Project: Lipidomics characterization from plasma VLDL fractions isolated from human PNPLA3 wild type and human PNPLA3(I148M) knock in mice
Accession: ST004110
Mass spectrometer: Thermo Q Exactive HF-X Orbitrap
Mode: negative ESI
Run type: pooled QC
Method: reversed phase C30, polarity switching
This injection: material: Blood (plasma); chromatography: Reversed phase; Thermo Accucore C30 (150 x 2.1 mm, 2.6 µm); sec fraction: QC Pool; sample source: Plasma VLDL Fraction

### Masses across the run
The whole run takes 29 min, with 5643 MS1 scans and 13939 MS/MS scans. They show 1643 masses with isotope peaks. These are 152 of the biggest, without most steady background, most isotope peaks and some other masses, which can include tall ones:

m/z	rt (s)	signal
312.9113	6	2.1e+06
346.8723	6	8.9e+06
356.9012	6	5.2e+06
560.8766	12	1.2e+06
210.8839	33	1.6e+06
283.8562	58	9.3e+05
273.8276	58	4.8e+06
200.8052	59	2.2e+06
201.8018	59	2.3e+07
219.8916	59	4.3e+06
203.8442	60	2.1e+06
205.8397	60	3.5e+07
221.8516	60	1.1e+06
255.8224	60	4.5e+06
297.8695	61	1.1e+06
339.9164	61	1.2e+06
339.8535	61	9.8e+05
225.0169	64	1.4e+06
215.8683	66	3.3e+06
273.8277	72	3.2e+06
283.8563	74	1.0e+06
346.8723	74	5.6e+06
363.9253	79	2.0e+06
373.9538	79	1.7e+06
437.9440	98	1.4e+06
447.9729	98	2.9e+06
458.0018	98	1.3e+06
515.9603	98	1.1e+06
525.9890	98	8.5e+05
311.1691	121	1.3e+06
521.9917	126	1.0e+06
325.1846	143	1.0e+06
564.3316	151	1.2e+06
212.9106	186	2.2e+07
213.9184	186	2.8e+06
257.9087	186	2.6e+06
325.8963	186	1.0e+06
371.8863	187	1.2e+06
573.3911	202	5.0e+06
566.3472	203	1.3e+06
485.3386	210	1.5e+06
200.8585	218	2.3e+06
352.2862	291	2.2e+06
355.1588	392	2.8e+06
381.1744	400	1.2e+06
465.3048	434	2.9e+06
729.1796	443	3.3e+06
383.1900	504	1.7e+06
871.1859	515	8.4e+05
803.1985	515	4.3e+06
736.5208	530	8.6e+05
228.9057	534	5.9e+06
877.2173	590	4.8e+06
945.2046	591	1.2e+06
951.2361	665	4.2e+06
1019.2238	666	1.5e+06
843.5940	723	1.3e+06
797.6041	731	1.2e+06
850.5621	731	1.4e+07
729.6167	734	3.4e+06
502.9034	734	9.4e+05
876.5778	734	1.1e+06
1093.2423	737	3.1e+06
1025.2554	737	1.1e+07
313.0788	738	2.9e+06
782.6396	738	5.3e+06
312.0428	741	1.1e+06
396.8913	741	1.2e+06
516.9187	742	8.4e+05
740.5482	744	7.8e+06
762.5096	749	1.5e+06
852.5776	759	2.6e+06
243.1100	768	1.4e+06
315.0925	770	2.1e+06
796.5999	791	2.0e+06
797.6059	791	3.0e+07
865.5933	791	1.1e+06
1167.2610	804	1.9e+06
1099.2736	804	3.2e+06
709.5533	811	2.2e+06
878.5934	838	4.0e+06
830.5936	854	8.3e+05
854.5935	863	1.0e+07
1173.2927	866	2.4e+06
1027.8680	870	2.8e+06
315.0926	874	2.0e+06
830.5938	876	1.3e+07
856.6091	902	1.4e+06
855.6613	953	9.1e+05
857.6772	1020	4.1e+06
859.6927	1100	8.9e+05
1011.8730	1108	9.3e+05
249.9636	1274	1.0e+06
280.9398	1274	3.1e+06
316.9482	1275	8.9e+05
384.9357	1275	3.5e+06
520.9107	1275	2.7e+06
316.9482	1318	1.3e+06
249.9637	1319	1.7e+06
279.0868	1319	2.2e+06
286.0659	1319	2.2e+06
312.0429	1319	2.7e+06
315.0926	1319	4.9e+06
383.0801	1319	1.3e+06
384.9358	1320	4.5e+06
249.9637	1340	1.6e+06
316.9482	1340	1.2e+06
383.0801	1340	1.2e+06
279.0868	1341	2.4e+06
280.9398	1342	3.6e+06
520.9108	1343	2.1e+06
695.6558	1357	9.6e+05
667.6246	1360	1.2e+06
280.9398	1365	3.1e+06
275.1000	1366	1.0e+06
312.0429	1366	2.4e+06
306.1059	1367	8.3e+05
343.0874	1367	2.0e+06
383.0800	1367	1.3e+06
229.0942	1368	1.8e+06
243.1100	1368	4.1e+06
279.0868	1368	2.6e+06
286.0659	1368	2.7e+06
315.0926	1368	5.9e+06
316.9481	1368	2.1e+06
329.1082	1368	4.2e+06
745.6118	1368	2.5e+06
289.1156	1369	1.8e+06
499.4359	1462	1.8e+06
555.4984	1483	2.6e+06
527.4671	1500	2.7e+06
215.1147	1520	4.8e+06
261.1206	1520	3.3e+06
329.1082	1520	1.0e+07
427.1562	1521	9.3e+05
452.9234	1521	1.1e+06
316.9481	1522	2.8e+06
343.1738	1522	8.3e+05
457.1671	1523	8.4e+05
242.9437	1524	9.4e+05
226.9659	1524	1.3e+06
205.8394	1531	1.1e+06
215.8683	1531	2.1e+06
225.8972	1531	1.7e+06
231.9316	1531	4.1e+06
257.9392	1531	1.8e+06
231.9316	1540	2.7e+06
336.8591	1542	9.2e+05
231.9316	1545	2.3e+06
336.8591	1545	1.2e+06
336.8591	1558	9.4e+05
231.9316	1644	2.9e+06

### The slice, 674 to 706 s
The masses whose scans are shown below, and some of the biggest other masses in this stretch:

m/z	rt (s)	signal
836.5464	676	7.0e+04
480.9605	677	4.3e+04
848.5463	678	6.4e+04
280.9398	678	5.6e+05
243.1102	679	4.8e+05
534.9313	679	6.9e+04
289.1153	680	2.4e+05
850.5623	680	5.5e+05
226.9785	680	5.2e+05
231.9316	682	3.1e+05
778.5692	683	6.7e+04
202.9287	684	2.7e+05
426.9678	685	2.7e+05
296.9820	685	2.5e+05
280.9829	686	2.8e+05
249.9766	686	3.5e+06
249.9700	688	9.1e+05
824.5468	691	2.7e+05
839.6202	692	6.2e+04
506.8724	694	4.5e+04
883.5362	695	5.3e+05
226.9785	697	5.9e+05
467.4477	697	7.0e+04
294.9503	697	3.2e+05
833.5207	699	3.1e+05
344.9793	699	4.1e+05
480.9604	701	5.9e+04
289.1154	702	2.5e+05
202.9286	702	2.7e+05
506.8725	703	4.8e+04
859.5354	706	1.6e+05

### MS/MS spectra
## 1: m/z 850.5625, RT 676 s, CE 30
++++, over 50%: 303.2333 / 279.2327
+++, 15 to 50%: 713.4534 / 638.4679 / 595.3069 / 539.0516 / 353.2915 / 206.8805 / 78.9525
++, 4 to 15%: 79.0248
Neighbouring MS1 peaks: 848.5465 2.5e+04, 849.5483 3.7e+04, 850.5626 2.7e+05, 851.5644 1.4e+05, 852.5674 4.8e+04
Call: Probably PC 38:6, C46H80NO8P, as [M+HCOO]-. This scan alone may not settle the call.
Annotated peaks:
- m/z 638.4679 C40H65NO3P-
- m/z 303.2333 C20H31O2-
- m/z 279.2327 C18H31O2-

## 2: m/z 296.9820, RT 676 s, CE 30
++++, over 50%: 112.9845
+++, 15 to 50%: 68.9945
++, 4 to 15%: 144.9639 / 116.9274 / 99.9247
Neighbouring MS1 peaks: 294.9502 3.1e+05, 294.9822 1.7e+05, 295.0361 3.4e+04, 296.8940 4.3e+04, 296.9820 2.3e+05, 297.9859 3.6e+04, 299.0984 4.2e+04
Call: Likely inorganic or metal-containing ion.

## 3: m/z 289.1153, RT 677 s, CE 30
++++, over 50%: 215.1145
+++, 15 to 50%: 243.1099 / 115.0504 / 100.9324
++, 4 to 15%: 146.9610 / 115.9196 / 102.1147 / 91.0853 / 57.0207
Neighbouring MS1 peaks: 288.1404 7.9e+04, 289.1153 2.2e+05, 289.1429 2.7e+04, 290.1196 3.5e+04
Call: Best ion formula, uncertain: C10H17N4O6-.
Annotated peaks:
- m/z 243.1099 C9H15N4O4- (CH2O2 lost)
- m/z 215.1145 C8H15N4O3- (C2H2O3 lost)
- m/z 115.0504 C4H7N2O2-

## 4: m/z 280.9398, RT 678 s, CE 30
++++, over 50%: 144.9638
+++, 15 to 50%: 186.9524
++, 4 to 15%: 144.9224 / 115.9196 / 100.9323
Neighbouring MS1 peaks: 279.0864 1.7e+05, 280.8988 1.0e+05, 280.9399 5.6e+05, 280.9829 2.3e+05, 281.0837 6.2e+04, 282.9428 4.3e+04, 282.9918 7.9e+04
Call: Likely inorganic or metal-containing ion.

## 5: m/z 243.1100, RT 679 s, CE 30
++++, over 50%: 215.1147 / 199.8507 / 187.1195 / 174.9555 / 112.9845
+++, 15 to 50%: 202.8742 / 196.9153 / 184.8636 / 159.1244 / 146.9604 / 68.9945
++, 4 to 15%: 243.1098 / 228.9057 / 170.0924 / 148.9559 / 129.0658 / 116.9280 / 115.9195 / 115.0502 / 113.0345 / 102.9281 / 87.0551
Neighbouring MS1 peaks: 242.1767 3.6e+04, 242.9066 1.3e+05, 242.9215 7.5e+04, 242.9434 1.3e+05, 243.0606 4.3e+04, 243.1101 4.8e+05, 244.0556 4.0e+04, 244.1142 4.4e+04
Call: Best ion formula, uncertain: C9H15N4O4-. This ion alone may not settle the call. Some main peaks are unassigned, so the spectrum may be mixed.

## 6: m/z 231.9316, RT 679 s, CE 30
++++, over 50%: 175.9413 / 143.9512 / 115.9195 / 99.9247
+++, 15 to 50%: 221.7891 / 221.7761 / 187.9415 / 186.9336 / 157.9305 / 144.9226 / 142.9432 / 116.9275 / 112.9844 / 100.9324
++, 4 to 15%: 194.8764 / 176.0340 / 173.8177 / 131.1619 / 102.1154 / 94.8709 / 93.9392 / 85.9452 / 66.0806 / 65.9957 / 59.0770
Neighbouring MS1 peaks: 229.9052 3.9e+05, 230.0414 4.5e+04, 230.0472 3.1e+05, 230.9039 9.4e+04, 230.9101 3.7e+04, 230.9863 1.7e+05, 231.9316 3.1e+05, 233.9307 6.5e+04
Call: Likely inorganic or metal-containing ion.

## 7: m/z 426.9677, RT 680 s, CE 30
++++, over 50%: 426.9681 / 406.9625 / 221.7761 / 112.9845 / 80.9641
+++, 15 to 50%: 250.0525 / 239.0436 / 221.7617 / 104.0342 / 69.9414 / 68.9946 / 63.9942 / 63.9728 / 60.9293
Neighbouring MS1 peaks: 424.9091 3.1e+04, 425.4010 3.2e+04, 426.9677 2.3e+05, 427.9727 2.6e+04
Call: Likely inorganic or metal-containing ion.

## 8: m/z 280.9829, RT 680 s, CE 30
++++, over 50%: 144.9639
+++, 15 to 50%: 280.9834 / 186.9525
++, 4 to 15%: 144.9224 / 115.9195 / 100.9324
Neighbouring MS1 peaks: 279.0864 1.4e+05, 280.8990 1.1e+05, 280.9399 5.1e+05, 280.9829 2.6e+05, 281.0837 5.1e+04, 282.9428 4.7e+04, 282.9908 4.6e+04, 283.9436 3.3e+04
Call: Likely inorganic or metal-containing ion. The spectrum may be mixed.

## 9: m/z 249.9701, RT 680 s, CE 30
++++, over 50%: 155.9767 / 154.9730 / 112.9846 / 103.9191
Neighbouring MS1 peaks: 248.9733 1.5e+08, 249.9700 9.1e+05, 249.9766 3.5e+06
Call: Likely inorganic or metal-containing ion. The spectrum may be mixed.

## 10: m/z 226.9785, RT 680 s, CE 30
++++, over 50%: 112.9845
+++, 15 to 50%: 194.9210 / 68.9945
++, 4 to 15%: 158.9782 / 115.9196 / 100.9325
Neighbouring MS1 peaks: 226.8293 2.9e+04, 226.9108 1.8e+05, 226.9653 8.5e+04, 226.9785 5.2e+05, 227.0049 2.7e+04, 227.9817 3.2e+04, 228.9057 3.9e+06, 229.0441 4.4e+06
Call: Likely inorganic or metal-containing ion. This scan alone may not settle the call.

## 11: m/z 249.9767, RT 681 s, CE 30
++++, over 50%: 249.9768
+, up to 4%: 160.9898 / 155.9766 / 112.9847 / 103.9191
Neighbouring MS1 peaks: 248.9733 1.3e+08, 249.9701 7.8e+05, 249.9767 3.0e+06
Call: Likely inorganic or metal-containing ion.

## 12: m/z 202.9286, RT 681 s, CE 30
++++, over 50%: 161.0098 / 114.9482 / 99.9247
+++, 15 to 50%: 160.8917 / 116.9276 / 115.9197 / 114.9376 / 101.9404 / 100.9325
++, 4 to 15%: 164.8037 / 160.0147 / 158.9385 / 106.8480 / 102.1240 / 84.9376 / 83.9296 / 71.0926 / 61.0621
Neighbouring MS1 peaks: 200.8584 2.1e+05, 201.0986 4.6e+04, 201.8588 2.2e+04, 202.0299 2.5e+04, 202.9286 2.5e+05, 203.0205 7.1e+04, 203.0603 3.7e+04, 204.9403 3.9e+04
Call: Likely inorganic or metal-containing ion.

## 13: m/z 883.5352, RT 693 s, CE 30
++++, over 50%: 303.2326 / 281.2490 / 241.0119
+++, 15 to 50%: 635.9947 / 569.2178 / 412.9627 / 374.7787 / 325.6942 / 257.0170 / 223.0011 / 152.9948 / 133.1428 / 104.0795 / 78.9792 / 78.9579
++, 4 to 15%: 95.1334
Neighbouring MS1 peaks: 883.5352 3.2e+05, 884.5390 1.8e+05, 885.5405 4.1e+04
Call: Lipid: PI 18:1_20:4 (C47H81O13P, [M-H]-).
Annotated peaks:
- m/z 303.2326 C20H31O2-
- m/z 281.2490 C18H33O2-
- m/z 241.0119 C6H10O8P-
- m/z 223.0011 C6H8O7P-
- m/z 152.9948 C3H6O5P-

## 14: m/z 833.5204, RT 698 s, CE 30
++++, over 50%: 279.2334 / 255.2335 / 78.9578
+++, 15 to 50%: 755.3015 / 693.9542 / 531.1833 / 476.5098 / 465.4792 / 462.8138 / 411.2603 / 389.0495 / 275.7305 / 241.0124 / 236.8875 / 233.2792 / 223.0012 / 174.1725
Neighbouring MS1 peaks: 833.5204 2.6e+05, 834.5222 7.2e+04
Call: Fragments are those of a phosphatidylinositol. Mass fits PI 16:0_18:2, C43H79O13P, as [M-H]-. Chain lengths come from the fragments; sn-positions and double-bond positions are open.
Annotated peaks:
- m/z 411.2603 C19H39O9-
- m/z 279.2334 C18H31O2-
- m/z 255.2335 C16H31O2-
- m/z 241.0124 C6H10O8P-
- m/z 223.0012 C6H8O7P-

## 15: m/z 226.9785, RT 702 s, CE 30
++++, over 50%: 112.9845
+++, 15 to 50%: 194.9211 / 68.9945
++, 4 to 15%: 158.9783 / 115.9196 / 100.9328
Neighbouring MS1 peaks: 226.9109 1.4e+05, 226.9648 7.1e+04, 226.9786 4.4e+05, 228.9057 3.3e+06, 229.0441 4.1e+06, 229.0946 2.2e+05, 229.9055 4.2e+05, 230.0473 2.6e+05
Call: Likely inorganic or metal-containing ion.

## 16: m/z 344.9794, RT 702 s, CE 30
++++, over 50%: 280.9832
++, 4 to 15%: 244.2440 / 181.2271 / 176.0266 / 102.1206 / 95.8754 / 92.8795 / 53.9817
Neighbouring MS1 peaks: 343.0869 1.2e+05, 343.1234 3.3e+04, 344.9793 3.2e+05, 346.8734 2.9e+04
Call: Tentative formulas, best first: C16H11BrClN2-, score 0.84. If right, neutral C16H12BrClN2, [M-H]-.

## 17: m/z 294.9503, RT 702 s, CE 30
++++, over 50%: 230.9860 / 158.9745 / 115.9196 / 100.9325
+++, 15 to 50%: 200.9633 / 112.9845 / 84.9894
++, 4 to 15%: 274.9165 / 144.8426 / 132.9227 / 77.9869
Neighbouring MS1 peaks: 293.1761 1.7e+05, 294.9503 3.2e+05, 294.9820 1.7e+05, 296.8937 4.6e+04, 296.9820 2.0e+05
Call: Likely inorganic or metal-containing ion.

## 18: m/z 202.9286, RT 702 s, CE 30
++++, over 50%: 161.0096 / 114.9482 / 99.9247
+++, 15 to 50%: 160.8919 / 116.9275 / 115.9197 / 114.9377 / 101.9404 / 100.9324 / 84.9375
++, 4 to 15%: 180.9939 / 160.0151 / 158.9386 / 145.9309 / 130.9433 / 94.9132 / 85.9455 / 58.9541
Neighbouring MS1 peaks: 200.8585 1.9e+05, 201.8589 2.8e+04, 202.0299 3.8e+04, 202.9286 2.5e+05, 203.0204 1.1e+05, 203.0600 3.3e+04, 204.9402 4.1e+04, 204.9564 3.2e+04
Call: Likely inorganic or metal-containing ion.

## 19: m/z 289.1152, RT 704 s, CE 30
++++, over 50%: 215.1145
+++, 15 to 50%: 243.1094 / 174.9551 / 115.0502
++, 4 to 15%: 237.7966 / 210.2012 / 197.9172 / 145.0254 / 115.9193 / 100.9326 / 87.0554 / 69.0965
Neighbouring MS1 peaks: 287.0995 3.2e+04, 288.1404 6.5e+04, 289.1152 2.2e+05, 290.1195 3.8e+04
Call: Best ion formula, uncertain: C10H17N4O6-. Class: Carboxylic acids and derivatives.
Annotated peaks:
- m/z 243.1094 C9H15N4O4- (CH2O2 lost)
- m/z 215.1145 C8H15N4O3- (C2H2O3 lost)
- m/z 145.0254 C4H5N2O4-
- m/z 115.0502 C4H7N2O2-
- m/z 87.0554 C3H7N2O-

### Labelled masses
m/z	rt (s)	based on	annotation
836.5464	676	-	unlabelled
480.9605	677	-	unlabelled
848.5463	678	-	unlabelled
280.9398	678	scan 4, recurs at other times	probably an inorganic or metal-containing ion (perhaps background, or a peak's tail)
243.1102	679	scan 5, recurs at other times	tentatively C9H15N4O4- (the spectrum may be mixed) (perhaps background, or a peak's tail)
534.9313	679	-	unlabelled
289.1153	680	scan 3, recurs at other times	tentatively C10H17N4O6- (perhaps background, or a peak's tail)
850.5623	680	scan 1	likely PC 38:6, C46H80NO8P [M+HCOO]-
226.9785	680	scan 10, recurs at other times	probably an inorganic or metal-containing ion (perhaps background, or a peak's tail)
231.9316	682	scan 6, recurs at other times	probably an inorganic or metal-containing ion (perhaps background, or a peak's tail)
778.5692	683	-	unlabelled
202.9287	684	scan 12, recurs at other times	probably an inorganic or metal-containing ion (perhaps background, or a peak's tail)
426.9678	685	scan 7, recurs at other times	probably an inorganic or metal-containing ion (perhaps background, or a peak's tail)
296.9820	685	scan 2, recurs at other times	probably an inorganic or metal-containing ion (perhaps background, or a peak's tail)
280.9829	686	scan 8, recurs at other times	probably an inorganic or metal-containing ion (perhaps background, or a peak's tail)
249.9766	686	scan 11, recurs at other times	probably an inorganic or metal-containing ion (perhaps background, or a peak's tail)
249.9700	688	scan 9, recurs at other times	probably an inorganic or metal-containing ion (perhaps background, or a peak's tail)
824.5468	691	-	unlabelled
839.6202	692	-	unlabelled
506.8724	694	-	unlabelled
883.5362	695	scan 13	PI 18:1_20:4, C47H81O13P [M-H]-
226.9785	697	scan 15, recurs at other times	probably an inorganic or metal-containing ion (perhaps background, or a peak's tail)
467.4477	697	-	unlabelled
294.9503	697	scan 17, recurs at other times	probably an inorganic or metal-containing ion (perhaps background, or a peak's tail)
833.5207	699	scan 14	PI 16:0_18:2, C43H79O13P [M-H]-
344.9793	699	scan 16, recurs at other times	unlabelled (perhaps background, or a peak's tail)
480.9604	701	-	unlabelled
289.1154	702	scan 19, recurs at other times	tentatively C10H17N4O6- (perhaps background, or a peak's tail)
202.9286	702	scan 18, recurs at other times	probably an inorganic or metal-containing ion (perhaps background, or a peak's tail)
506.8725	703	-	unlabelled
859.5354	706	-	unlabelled